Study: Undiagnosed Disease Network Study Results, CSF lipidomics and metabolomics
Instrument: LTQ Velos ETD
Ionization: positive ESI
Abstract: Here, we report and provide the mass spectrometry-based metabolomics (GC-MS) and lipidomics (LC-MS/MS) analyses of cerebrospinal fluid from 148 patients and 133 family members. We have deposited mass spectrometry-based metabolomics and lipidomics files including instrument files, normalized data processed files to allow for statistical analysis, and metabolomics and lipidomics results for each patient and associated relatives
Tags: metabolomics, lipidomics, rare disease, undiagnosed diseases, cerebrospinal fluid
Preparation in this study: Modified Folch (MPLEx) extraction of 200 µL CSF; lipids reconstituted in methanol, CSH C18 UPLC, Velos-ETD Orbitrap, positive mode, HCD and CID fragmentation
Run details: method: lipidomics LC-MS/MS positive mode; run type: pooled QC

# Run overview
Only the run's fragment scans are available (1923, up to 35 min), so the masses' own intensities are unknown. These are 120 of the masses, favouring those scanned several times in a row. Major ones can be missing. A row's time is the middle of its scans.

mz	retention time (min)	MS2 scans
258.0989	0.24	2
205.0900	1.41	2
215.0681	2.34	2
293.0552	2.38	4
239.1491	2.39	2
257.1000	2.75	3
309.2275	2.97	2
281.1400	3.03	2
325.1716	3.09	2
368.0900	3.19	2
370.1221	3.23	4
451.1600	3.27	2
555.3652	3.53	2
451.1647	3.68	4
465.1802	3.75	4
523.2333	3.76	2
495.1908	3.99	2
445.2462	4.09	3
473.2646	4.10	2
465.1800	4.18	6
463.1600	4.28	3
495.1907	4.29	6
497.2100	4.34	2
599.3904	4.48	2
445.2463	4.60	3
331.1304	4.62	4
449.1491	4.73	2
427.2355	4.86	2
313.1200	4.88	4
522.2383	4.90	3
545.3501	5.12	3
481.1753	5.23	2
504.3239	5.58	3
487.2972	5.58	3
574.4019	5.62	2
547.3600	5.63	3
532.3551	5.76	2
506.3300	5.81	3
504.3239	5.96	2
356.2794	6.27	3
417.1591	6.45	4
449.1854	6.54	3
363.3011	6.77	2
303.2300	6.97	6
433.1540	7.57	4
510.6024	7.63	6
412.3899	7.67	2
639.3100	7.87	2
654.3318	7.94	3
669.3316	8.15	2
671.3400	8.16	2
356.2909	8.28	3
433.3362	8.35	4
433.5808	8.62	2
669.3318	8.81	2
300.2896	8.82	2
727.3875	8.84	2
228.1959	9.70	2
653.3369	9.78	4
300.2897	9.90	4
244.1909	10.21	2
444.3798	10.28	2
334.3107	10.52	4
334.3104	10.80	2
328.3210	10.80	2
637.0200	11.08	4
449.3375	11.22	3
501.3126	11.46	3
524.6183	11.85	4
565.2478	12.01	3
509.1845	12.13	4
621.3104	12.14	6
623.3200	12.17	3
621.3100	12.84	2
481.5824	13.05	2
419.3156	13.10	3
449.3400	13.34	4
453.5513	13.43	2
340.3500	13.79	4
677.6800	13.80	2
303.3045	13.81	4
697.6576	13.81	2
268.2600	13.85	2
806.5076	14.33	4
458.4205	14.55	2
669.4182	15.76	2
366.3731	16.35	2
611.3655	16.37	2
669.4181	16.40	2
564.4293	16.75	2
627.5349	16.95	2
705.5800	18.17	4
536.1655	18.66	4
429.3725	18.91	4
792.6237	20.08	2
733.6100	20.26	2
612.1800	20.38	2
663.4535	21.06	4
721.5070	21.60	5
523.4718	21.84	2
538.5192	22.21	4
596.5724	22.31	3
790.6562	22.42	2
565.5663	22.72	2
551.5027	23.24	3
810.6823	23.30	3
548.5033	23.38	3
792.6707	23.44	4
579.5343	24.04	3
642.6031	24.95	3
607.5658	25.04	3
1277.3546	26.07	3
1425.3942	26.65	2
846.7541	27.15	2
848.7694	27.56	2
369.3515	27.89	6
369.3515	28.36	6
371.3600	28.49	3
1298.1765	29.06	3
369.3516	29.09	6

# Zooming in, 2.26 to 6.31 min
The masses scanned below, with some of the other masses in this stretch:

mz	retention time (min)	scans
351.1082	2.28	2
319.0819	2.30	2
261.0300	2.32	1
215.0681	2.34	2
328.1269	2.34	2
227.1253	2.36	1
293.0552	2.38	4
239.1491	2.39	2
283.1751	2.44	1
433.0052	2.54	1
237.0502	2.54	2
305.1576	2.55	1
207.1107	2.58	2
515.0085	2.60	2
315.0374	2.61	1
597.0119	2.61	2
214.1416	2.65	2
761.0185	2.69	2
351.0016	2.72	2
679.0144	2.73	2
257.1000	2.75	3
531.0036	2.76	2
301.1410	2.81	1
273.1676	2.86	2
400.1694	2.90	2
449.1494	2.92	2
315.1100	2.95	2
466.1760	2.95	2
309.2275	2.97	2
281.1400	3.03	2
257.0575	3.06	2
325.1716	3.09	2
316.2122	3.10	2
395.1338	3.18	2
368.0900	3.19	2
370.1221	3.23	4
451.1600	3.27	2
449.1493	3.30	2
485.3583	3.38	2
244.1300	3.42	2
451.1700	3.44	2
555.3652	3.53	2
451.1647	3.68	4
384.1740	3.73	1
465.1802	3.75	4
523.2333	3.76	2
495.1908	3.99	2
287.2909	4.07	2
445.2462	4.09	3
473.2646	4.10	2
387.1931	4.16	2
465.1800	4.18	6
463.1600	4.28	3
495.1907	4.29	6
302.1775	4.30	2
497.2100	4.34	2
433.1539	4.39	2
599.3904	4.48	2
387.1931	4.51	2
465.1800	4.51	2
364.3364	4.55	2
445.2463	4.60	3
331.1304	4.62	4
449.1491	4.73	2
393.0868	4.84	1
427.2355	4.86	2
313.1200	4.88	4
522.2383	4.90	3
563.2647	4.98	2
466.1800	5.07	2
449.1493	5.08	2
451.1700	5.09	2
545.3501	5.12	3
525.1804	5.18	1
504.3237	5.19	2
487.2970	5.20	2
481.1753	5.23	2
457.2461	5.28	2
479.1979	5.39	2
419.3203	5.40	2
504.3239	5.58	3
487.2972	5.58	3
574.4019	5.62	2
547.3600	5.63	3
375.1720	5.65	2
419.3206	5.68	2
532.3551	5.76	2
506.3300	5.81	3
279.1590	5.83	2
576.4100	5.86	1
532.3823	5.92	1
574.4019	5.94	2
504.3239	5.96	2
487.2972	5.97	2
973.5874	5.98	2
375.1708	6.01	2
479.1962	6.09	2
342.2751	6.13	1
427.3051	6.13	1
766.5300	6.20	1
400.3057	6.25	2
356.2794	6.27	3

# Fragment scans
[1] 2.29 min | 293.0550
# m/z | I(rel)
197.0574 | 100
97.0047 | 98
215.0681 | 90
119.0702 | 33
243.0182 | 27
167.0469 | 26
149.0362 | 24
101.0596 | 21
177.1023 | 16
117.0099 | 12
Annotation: Fragments with one fitting formula: 119.0702 C5H11O3+, 101.0596 C5H9O2+. Tentative formulas, best first: C7H19O8P2+ 0.43; C12H15NaO5P+ 0.17.

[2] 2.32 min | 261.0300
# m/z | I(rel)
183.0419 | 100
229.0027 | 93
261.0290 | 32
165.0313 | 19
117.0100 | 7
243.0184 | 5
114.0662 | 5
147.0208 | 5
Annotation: Likely metal adduct ion. Estimated probability 0.72.

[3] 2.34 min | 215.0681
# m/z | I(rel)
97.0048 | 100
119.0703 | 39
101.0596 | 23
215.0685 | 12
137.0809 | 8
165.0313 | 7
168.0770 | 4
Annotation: Ion formula probably C6H16O6P+. Estimated probability 0.68. Class: Organic phosphonic acids and derivatives.
Peak formulas, by exact mass: 215.0685: precursor; 165.0313: C5H10O4P+; 119.0703: C5H11O3+ loss of CH5O3P; 101.0596: C5H9O2+; 97.0048: CH6O3P+ loss of C5H10O3

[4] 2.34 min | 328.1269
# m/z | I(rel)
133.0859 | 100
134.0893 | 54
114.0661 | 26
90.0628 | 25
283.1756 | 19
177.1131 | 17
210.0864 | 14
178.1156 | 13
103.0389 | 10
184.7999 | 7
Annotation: Fragments with one fitting formula: 133.0859 C6H13O3+, 114.0661 C4H8N3O+, 103.0389 C4H7O3+.

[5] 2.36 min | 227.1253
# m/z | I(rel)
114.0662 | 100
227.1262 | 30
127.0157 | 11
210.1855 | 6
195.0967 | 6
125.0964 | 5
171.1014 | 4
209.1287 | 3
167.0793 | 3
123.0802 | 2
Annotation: The ion at 114.0662 would be the monomer if this is a proton-bound dimer. Fragments with one fitting formula: 114.0662 C4H8N3O+. Tentative formulas, best first: C8H15N6O2+ 0.10.

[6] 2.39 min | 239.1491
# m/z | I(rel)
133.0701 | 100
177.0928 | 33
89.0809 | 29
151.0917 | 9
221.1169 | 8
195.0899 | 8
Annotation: Ion formula C10H23O6+; adduct and structure open. A better scan would help confirm this.

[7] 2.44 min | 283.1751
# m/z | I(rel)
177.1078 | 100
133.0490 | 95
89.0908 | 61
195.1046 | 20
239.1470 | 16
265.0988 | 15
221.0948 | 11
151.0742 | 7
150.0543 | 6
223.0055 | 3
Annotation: Ion formula C12H27O7+; adduct and structure open. A better scan would help confirm this. Much of the strong signal is not assigned to this ion.

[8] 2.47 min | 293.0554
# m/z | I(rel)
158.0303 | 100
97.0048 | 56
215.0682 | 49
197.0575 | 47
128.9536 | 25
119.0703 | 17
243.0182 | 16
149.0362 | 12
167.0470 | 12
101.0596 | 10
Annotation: Ion formula probably C7H19O8P2+. Another ion of the same compound would help confirm this.

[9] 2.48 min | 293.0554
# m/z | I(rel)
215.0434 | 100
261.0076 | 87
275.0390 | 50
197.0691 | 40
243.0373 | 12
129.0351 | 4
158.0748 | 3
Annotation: Ion formula probably C7H19O8P2+. Another ion of the same compound would help confirm this.

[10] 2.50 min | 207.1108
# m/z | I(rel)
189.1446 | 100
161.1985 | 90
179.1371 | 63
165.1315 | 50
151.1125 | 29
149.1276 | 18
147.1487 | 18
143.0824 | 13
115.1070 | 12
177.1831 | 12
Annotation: Unknown.

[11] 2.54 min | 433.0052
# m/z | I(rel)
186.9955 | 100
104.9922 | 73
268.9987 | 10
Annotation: Likely salt cluster ion: C10H15O10Na6+. Estimated probability 0.87.

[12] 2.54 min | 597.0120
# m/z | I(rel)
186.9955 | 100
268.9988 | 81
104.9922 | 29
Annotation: Likely salt cluster ion: C14H21O14Na8+. Estimated probability 0.94.

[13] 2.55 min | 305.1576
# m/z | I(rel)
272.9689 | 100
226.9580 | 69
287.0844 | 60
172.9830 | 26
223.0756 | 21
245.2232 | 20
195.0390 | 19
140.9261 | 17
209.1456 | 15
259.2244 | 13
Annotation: Ion formula probably C12H26NaO7+. Another ion of the same compound would help confirm this.

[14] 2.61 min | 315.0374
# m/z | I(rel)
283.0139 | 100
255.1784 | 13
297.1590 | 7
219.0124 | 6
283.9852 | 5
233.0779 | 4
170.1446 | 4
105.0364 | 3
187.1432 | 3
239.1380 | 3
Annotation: Ion formula probably C7H18NaO8P2+. A better scan would help confirm this.

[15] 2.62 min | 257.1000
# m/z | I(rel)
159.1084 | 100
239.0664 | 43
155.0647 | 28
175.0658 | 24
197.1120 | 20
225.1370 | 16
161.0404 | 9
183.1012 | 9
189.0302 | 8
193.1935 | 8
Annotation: No annotation.

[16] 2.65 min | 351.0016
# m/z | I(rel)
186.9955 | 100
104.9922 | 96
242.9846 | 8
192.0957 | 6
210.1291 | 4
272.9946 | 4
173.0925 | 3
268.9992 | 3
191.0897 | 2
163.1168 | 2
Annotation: Likely salt cluster ion: C8H12O8Na5+. Estimated probability 0.97.

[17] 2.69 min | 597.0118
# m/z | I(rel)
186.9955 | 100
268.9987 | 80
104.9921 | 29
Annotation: Likely salt cluster ion: C14H21O14Na8+. Estimated probability 0.94.

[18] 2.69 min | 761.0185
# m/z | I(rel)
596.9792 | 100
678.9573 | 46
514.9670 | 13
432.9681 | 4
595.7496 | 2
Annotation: Likely salt cluster ion: C18H27O18Na10+. A better scan would help confirm this. Estimated probability 0.84.

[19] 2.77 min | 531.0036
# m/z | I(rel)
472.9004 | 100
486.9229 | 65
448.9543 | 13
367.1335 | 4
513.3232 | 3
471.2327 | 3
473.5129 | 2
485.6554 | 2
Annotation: Likely inorganic or metal-containing ion. A better scan would help confirm this. Estimated probability 0.78.

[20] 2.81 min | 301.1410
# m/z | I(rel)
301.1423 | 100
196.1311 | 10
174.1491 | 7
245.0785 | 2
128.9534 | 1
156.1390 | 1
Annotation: Ion formula C16H22NaO4+; adduct and structure open. Another ion of the same compound would help confirm this.

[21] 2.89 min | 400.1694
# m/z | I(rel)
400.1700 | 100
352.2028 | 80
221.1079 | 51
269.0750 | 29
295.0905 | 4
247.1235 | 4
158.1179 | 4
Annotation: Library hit: Quetiapine Sulfoxide; C21H25N3O3S; [M+H]+; O=S1c2ccccc2N=C(N2CCN(CCOCCO)CC2)c2ccccc21. Class: Benzothiazepines.
Peak formulas, by exact mass: 400.1700: precursor; 352.2028: C21H26N3O2+ loss of OS; 295.0905: C17H15N2OS+ loss of C4H11NO2; 269.0750: C15H13N2OS+ loss of C6H13NO2; 247.1235: C17H15N2+ loss of C4H11NO3S; 221.1079: C15H13N2+ loss of C6H13NO3S; 158.1179: C8H16NO2+

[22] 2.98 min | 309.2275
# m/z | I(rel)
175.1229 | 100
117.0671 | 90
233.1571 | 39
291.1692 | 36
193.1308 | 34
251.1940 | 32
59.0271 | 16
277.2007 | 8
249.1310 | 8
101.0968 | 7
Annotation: Ion formula probably C15H33O6+. A better scan would help confirm this. Much of the strong signal is not assigned to this ion.

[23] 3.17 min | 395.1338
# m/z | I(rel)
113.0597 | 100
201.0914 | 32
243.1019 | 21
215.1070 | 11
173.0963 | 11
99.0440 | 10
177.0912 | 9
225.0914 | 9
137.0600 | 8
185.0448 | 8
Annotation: Precursor ion composition C19H23O9+; no structure assigned.
Peak formulas, by exact mass: 243.1019: C15H15O3+ loss of C4H8O6; 225.0914: C15H13O2+ loss of C4H10O7; 215.1070: C14H15O2+ loss of C5H8O7; 201.0914: C13H13O2+ loss of C6H10O7; 185.0448: C8H9O5+; 177.0912: C11H13O2+; 173.0963: C12H13O+; 137.0600: C8H9O2+; 113.0597: C6H9O2+; 99.0440: C5H7O2+

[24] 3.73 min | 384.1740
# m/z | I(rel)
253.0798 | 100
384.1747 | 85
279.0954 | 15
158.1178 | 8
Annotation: C21H25N3O2S, seen as [M+H]+; assigned to Quetiapine, OCCOCCN1CCN(C2=Nc3ccccc3Sc3ccccc32)CC1. Estimated probability 0.93. Class: Benzothiazepines.
Peak formulas, by exact mass: 384.1747: precursor; 279.0954: C17H15N2S+ loss of C4H11NO2; 253.0798: C15H13N2S+ loss of C6H13NO2; 158.1178: C8H16NO2+
Structure candidates for C21H25N3O2S [M+H]+, most likely first: Quetiapine, OCCOCCN1CCN(C2=Nc3ccccc3Sc3ccccc32)CC1: 0.93; other: 0.07

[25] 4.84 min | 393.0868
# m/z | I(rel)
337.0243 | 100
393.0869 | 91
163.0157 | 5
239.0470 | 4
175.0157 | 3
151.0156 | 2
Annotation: Mass differences fit C4H8 to 337.0243. Tentative formulas, best first: C15H23O8P2+ 0.42; C20H19NaO5P+ 0.09.

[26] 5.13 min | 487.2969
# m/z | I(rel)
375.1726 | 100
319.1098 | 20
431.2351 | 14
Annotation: Tentatively CC(C)(C)c1cc2c(c(C(C)(C)C)c1)OP(=O)(O)Oc1c(cc(C(C)(C)C)cc1C(C)(C)C)C2 (C29H43O4P, [M+H]+). Estimated probability 0.54. Class: Organic phosphoric acids and derivatives.
Peak formulas, by exact mass: 431.2351: C25H36O4P+ loss of C4H8; 375.1726: C21H28O4P+ loss of C8H16; 319.1098: C17H20O4P+ loss of C12H24
Structure candidates for C29H43O4P [M+H]+, most likely first: CC(C)(C)c1cc2c(c(C(C)(C)C)c1)OP(=O)(O)Oc1c(cc(C(C)(C)C)cc1C(C)(C)C)C2: 0.54; CC(C)(C)c1ccc2c(C(C)(C)C)c1Cc1c(C(C)(C)C)ccc(c1C(C)(C)C)OP(=O)(O)O2: 0.04; COP1(=O)Oc2c(cc(C(C)(C)C)cc2C(C)(C)C)-c2cc(C(C)(C)C)cc(C(C)(C)C)c2O1: 0.04; CC(C)(C)c1cc2c(c(C(C)(C)C)c1)Cc1c(cc(C(C)(C)C)cc1C(C)(C)C)OP(=O)(O)O2: 0.04; other: 0.34

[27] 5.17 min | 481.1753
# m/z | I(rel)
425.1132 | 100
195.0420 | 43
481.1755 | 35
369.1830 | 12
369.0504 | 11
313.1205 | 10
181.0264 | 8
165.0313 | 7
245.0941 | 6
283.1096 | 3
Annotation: Mass differences fit C4H8 to 425.1132. Tentative formulas, best first: C20H35O9P2+ 0.46; C25H31NaO6P+ 0.21.

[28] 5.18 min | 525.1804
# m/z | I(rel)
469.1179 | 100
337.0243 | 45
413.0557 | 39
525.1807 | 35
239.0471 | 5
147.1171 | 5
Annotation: Ion formula probably C25H35O8P2+. Estimated probability 0.67.
Peak formulas, by exact mass: 525.1807: precursor; 469.1179: C21H27O8P2+ loss of C4H8; 413.0557: C17H19O8P2+ loss of C8H16; 337.0243: C11H15O8P2+ loss of C14H20; 239.0471: C11H12O4P+; 147.1171: C11H15+
Structure candidates for C25H34O8P2 [M+H]+, most likely first: CC(C)(C)c1ccc(OP2(=O)OCC3(COP(=O)(Oc4ccccc4)OC3)CO2)c(C(C)(C)C)c1 (in silico): 0.13; other: 0.87

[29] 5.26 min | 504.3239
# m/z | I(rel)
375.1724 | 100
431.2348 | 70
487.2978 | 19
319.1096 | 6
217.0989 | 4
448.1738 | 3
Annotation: Appears at about the same time as scan 26, and together they fit one molecule, C29H43O4P, as [M+H]+ there and [M+NH4]+ here. That would make the ion C29H47NO4P+.
Peak formulas, by exact mass: 487.2978: C29H44O4P+ loss of NH3; 431.2348: C25H36O4P+ loss of C4H11N; 375.1724: C21H28O4P+ loss of C8H19N; 319.1096: C17H20O4P+ loss of C12H27N
Structure candidates for C29H43O4P [M+NH4]+, most likely first: CC(C)(C)c1cc2c(c(C(C)(C)C)c1)OP(=O)(O)Oc1c(cc(C(C)(C)C)cc1C(C)(C)C)C2: 0.47; other: 0.53

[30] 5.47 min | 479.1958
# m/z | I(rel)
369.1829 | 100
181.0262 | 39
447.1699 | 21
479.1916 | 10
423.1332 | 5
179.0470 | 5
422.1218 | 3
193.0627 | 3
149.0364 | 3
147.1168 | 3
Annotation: Mass differences fit CH4O to 447.1699. Tentative formulas, best first: C21H37O8P2+ 0.35; C26H33NaO5P+ 0.09.

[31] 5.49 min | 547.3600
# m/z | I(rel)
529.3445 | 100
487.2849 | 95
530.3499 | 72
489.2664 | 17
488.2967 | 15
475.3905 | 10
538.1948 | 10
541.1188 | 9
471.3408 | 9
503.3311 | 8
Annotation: Ion formula probably C30H52NaO7+.

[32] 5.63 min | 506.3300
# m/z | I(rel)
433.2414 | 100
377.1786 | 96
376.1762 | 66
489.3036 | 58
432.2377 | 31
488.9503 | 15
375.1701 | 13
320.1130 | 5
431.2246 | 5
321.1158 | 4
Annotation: Ion formula probably C29H47NO4P+. The selected precursor is its M+2 isotope peak.

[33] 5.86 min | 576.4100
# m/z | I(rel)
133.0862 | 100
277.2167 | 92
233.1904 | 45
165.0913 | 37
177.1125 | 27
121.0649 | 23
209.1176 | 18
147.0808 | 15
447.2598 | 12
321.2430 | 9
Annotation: Tentatively Anapoe-X-114, CC(C)(C)CC(C)(C)c1ccc(OCCOCCOCCOCCOCCOCCOCCOCCO)cc1 (C30H54O9, [M+NH4]+). Estimated probability 0.61. Class: Benzene and substituted derivatives.
Peak formulas, by exact mass: 447.2598: C22H39O9+ loss of C8H19N; 277.2167: C18H29O2+; 233.1904: C16H25O+; 209.1176: C12H17O3+; 177.1125: C8H17O4+; 165.0913: C10H13O2+; 147.0808: C10H11O+; 133.0862: C6H13O3+; 121.0649: C8H9O+
Structure candidates for C30H54O9 [M+NH4]+, most likely first: Anapoe-X-114, CC(C)(C)CC(C)(C)c1ccc(OCCOCCOCCOCCOCCOCCOCCOCCO)cc1: 0.61; other: 0.39

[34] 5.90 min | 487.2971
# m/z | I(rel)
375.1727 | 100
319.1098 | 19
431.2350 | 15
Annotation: Tentatively CC(C)(C)c1cc2c(c(C(C)(C)C)c1)OP(=O)(O)Oc1c(cc(C(C)(C)C)cc1C(C)(C)C)C2 (C29H43O4P, [M+H]+). Estimated probability 0.54. Class: Organic phosphoric acids and derivatives.
Peak formulas, by exact mass: 431.2350: C25H36O4P+ loss of C4H8; 375.1727: C21H28O4P+ loss of C8H16; 319.1098: C17H20O4P+ loss of C12H24
Structure candidates for C29H43O4P [M+H]+, most likely first: CC(C)(C)c1cc2c(c(C(C)(C)C)c1)OP(=O)(O)Oc1c(cc(C(C)(C)C)cc1C(C)(C)C)C2: 0.54; CC(C)(C)c1ccc2c(C(C)(C)C)c1Cc1c(C(C)(C)C)ccc(c1C(C)(C)C)OP(=O)(O)O2: 0.04; COP1(=O)Oc2c(cc(C(C)(C)C)cc2C(C)(C)C)-c2cc(C(C)(C)C)cc(C(C)(C)C)c2O1: 0.04; CC(C)(C)c1cc2c(c(C(C)(C)C)c1)Cc1c(cc(C(C)(C)C)cc1C(C)(C)C)OP(=O)(O)O2: 0.04; other: 0.34

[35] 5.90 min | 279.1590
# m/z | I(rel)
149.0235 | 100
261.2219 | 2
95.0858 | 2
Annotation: [M+H]+ of C16H22O4; a weak lead is Dibutyl phthalate, CCCCOC(=O)c1ccccc1C(=O)OCCCC or something close to it. Estimated probability 0.52. Class: Benzene and substituted derivatives.
Peak formulas, by exact mass: 149.0235: C8H5O3+ loss of C8H18O

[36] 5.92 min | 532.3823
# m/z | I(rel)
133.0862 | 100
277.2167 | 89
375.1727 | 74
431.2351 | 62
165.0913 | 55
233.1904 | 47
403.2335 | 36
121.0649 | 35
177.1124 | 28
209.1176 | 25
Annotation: [M+NH4]+ of C28H50O8, probably CC(C)(C)CC(C)(C)c1ccc(OCCOCCOCCOCCOCCOCCOCCO)cc1. Estimated probability 0.73. Class: Benzene and substituted derivatives.
Peak formulas, by exact mass: 403.2335: C20H35O8+ (piece *c1ccc(OCCOCCOCCOCCOCCOCCOCCO)cc1); 277.2167: C18H29O2+ (piece *CCOCCOc1ccc(C(C)(C)CC(C)(C)C)cc1); 233.1904: C16H25O+ (piece *CCOc1ccc(C(C)(C)CC(C)(C)C)cc1); 209.1176: C12H17O3+; 165.0913: C10H13O2+; 121.0649: C8H9O+
Structure candidates for C28H50O8 [M+NH4]+, most likely first: CC(C)(C)CC(C)(C)c1ccc(OCCOCCOCCOCCOCCOCCOCCO)cc1: 0.73; other: 0.27

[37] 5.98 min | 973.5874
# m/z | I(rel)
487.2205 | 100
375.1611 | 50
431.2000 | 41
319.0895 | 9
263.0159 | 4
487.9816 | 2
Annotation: Appears at about the same time as scan 34, and the two masses fit one molecule, C29H43O4P, as [M+H]+ there and [2M+H]+ here. The ion is then C58H87O8P2+.

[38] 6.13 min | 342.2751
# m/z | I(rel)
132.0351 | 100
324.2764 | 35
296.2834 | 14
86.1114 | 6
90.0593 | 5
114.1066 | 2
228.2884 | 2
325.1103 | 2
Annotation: Ion formula C18H36N3O3+; adduct and structure open. A better scan would help confirm this. Much of the strong signal is not assigned to this ion.

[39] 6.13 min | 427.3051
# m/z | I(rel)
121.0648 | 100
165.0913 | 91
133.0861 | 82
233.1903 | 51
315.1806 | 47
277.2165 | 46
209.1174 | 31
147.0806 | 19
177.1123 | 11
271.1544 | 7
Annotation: Tentatively CC(C)(C)CC(C)(C)c1ccc(OCCOCCOCCOCCOCCO)cc1 (C24H42O6, [M+H]+). Estimated probability 0.69. Class: Benzene and substituted derivatives.
Peak formulas, by exact mass: 315.1806: C16H27O6+ loss of C8H16; 277.2165: C18H29O2+ loss of C6H14O4; 271.1544: C14H23O5+ loss of C10H20O; 233.1903: C16H25O+ loss of C8H18O5; 209.1174: C12H17O3+; 165.0913: C10H13O2+; 147.0806: C10H11O+; 121.0648: C8H9O+
Structure candidates for C24H42O6 [M+H]+, most likely first: CC(C)(C)CC(C)(C)c1ccc(OCCOCCOCCOCCOCCO)cc1: 0.69; CCCCCC(C)(C)c1ccc(OCCOCCOCCOCCOCCO)cc1: 0.04; other: 0.27

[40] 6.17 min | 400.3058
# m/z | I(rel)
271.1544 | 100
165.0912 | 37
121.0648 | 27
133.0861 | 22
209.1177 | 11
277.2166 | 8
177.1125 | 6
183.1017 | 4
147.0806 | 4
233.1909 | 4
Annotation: Tentatively Triton X-45(n=4), CC(C)(C)CC(C)(C)c1ccc(OCCOCCOCCOCCO)cc1 (C22H38O5, [M+NH4]+). Estimated probability 0.64.
Peak formulas, by exact mass: 271.1544: C14H23O5+ loss of C8H19N; 209.1177: C12H17O3+; 183.1017: C10H15O3+; 165.0912: C10H13O2+; 121.0648: C8H9O+
Structure candidates for C22H38O5 [M+NH4]+, most likely first: Triton X-45(n=4), CC(C)(C)CC(C)(C)c1ccc(OCCOCCOCCOCCO)cc1: 0.64; CCCCCC(C)(C)c1ccc(OCCOCCOCCOCCO)cc1: 0.04; other: 0.32

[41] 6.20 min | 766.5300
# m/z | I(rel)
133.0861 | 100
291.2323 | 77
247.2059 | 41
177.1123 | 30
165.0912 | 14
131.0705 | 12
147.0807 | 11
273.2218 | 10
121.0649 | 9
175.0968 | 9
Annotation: [M+NH4]+ of C39H72O13; a weak lead is CCCCCCCCCc1ccc(OCCOCCOCCOCCOCCOCCOCCOCCOCCOCCOCCOCCO)cc1 or something close to it. Estimated probability 0.53. Class: Phenol ethers.
Peak formulas, by exact mass: 291.2323: C19H31O2+; 273.2218: C19H29O+; 247.2059: C17H27O+; 177.1123: C8H17O4+; 175.0968: C8H15O4+; 165.0912: C10H13O2+; 147.0807: C10H11O+; 133.0861: C6H13O3+; 131.0705: C6H11O3+; 121.0649: C8H9O+
Structure candidates for C39H72O13 [M+NH4]+, most likely first: CCCCCCCCCc1ccc(OCCOCCOCCOCCOCCOCCOCCOCCOCCOCCOCCOCCO)cc1: 0.36; CCC(C)CCC(CC)c1ccc(OCCOCCOCCOCCOCCOCCOCCOCCOCCOCCOCCOCCO)cc1: 0.04; CCCCCCC(C)(C)c1ccc(OCCOCCOCCOCCOCCOCCOCCOCCOCCOCCOCCOCCO)cc1: 0.03; other: 0.57

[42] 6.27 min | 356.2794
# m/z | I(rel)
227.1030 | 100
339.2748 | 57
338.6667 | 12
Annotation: Ion formula C20H38NO4+; adduct and structure open. A better scan would help confirm this. Much of the strong signal is not assigned to this ion.

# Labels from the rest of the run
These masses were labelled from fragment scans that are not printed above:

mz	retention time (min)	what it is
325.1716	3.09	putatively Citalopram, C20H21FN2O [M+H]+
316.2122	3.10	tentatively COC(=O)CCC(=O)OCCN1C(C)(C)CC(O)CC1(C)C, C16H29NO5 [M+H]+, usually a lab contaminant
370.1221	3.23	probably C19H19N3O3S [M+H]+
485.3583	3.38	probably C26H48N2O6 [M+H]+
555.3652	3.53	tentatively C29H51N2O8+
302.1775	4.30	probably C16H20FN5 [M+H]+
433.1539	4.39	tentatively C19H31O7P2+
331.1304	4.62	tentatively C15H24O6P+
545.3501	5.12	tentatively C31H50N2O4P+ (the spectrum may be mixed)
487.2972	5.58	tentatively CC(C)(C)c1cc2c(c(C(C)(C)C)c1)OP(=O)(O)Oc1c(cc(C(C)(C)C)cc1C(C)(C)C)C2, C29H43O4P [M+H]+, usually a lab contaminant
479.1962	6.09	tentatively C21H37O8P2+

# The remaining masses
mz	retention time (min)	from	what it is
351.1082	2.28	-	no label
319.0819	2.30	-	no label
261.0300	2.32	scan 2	probably a metal adduct ion
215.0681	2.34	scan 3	tentatively C6H16O6P+
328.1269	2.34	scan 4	no label
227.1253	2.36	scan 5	no label
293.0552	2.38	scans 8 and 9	tentatively C7H19O8P2+
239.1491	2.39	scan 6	probably C10H23O6+
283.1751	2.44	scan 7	probably C12H27O7+ (the spectrum may be mixed)
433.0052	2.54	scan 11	probably a salt cluster ion
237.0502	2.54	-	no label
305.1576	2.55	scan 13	tentatively C12H26NaO7+
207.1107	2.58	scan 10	no label
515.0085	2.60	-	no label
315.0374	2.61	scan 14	tentatively C7H18NaO8P2+
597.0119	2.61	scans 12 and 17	probably a salt cluster ion
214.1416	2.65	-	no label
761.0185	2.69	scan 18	probably a salt cluster ion
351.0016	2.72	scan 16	probably a salt cluster ion
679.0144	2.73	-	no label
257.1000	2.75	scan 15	no label
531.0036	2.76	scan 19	probably an inorganic or metal-containing ion
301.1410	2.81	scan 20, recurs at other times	probably C16H22NaO4+ (perhaps background, or a peak's tail)
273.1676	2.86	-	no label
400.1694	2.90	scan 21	putatively Quetiapine Sulfoxide, C21H25N3O3S [M+H]+
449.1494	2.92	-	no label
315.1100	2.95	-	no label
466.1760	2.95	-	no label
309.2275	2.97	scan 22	tentatively C15H33O6+ (the spectrum may be mixed)
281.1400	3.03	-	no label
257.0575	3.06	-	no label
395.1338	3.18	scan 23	C19H23O9+
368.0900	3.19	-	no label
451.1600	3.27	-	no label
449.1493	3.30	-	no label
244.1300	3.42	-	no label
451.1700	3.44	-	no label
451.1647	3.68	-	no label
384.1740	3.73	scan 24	Quetiapine, C21H25N3O2S [M+H]+
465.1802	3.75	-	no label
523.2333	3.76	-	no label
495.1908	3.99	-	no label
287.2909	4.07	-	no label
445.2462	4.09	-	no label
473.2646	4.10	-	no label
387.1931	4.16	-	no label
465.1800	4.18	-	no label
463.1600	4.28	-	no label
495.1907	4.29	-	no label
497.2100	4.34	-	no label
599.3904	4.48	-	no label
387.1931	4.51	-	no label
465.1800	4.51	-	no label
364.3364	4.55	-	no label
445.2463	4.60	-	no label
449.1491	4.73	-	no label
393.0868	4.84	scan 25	no label
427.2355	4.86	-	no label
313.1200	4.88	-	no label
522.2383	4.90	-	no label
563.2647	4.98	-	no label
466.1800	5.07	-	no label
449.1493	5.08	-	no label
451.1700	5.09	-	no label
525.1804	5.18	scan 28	tentatively C25H35O8P2+
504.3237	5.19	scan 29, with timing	probably [M+NH4]+ of the molecule that gives 487.2970 (C29H43O4P), usually a lab contaminant
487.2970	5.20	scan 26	tentatively CC(C)(C)c1cc2c(c(C(C)(C)C)c1)OP(=O)(O)Oc1c(cc(C(C)(C)C)cc1C(C)(C)C)C2, C29H43O4P [M+H]+, usually a lab contaminant
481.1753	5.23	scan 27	no label
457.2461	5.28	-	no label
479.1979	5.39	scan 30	no label
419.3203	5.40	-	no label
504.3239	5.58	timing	probably [M+NH4]+ of the molecule that gives 487.2972 (C29H43O4P), usually a lab contaminant
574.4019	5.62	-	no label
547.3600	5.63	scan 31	tentatively C30H52NaO7+
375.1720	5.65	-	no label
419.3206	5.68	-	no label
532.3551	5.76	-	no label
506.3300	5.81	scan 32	perhaps an isotope peak of C29H47NO4P+
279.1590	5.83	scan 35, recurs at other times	tentatively Dibutyl phthalate or an isomer, C16H22O4 [M+H]+, usually a lab contaminant (perhaps background, or a peak's tail)
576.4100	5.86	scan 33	tentatively Anapoe-X-114, C30H54O9 [M+NH4]+, usually a lab contaminant
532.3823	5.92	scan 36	likely CC(C)(C)CC(C)(C)c1ccc(OCCOCCOCCOCCOCCOCCOCCO)cc1, C28H50O8 [M+NH4]+, usually a lab contaminant
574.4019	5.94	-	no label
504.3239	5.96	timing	probably [M+NH4]+ of the molecule that gives 487.2972 (C29H43O4P), usually a lab contaminant
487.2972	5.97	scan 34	tentatively CC(C)(C)c1cc2c(c(C(C)(C)C)c1)OP(=O)(O)Oc1c(cc(C(C)(C)C)cc1C(C)(C)C)C2, C29H43O4P [M+H]+, usually a lab contaminant
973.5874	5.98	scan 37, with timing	probably [2M+H]+ of the molecule that gives 487.2972 (C29H43O4P), usually a lab contaminant
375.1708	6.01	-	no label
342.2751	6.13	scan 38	probably C18H36N3O3+ (the spectrum may be mixed)
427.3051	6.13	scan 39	tentatively CC(C)(C)CC(C)(C)c1ccc(OCCOCCOCCOCCOCCO)cc1, C24H42O6 [M+H]+, usually a lab contaminant
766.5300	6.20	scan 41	tentatively CCCCCCCCCc1ccc(OCCOCCOCCOCCOCCOCCOCCOCCOCCOCCOCCOCCO)cc1 or an isomer, C39H72O13 [M+NH4]+, usually a lab contaminant
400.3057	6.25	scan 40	tentatively Triton X-45(n=4), C22H38O5 [M+NH4]+, usually a lab contaminant
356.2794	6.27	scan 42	probably C20H38NO4+ (the spectrum may be mixed)

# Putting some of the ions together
- At 5.20 min, 2 masses probably come from one molecule, tentatively CC(C)(C)c1cc2c(c(C(C)(C)C)c1)OP(=O)(O)Oc1c(cc(C(C)(C)C)cc1C(C)(C)C)C2 (C29H43O4P), usually a lab contaminant: 487.2970 [M+H]+ and 504.3237 [M+NH4]+.
- At 5.58 min, 2 masses probably come from one molecule, tentatively CC(C)(C)c1cc2c(c(C(C)(C)C)c1)OP(=O)(O)Oc1c(cc(C(C)(C)C)cc1C(C)(C)C)C2 (C29H43O4P), usually a lab contaminant: 487.2972 [M+H]+ and 504.3239 [M+NH4]+.
- At 5.97 min, 3 masses probably come from one molecule, tentatively CC(C)(C)c1cc2c(c(C(C)(C)C)c1)OP(=O)(O)Oc1c(cc(C(C)(C)C)cc1C(C)(C)C)C2 (C29H43O4P), usually a lab contaminant: 487.2972 [M+H]+, 504.3239 [M+NH4]+ and 973.5874 [2M+H]+.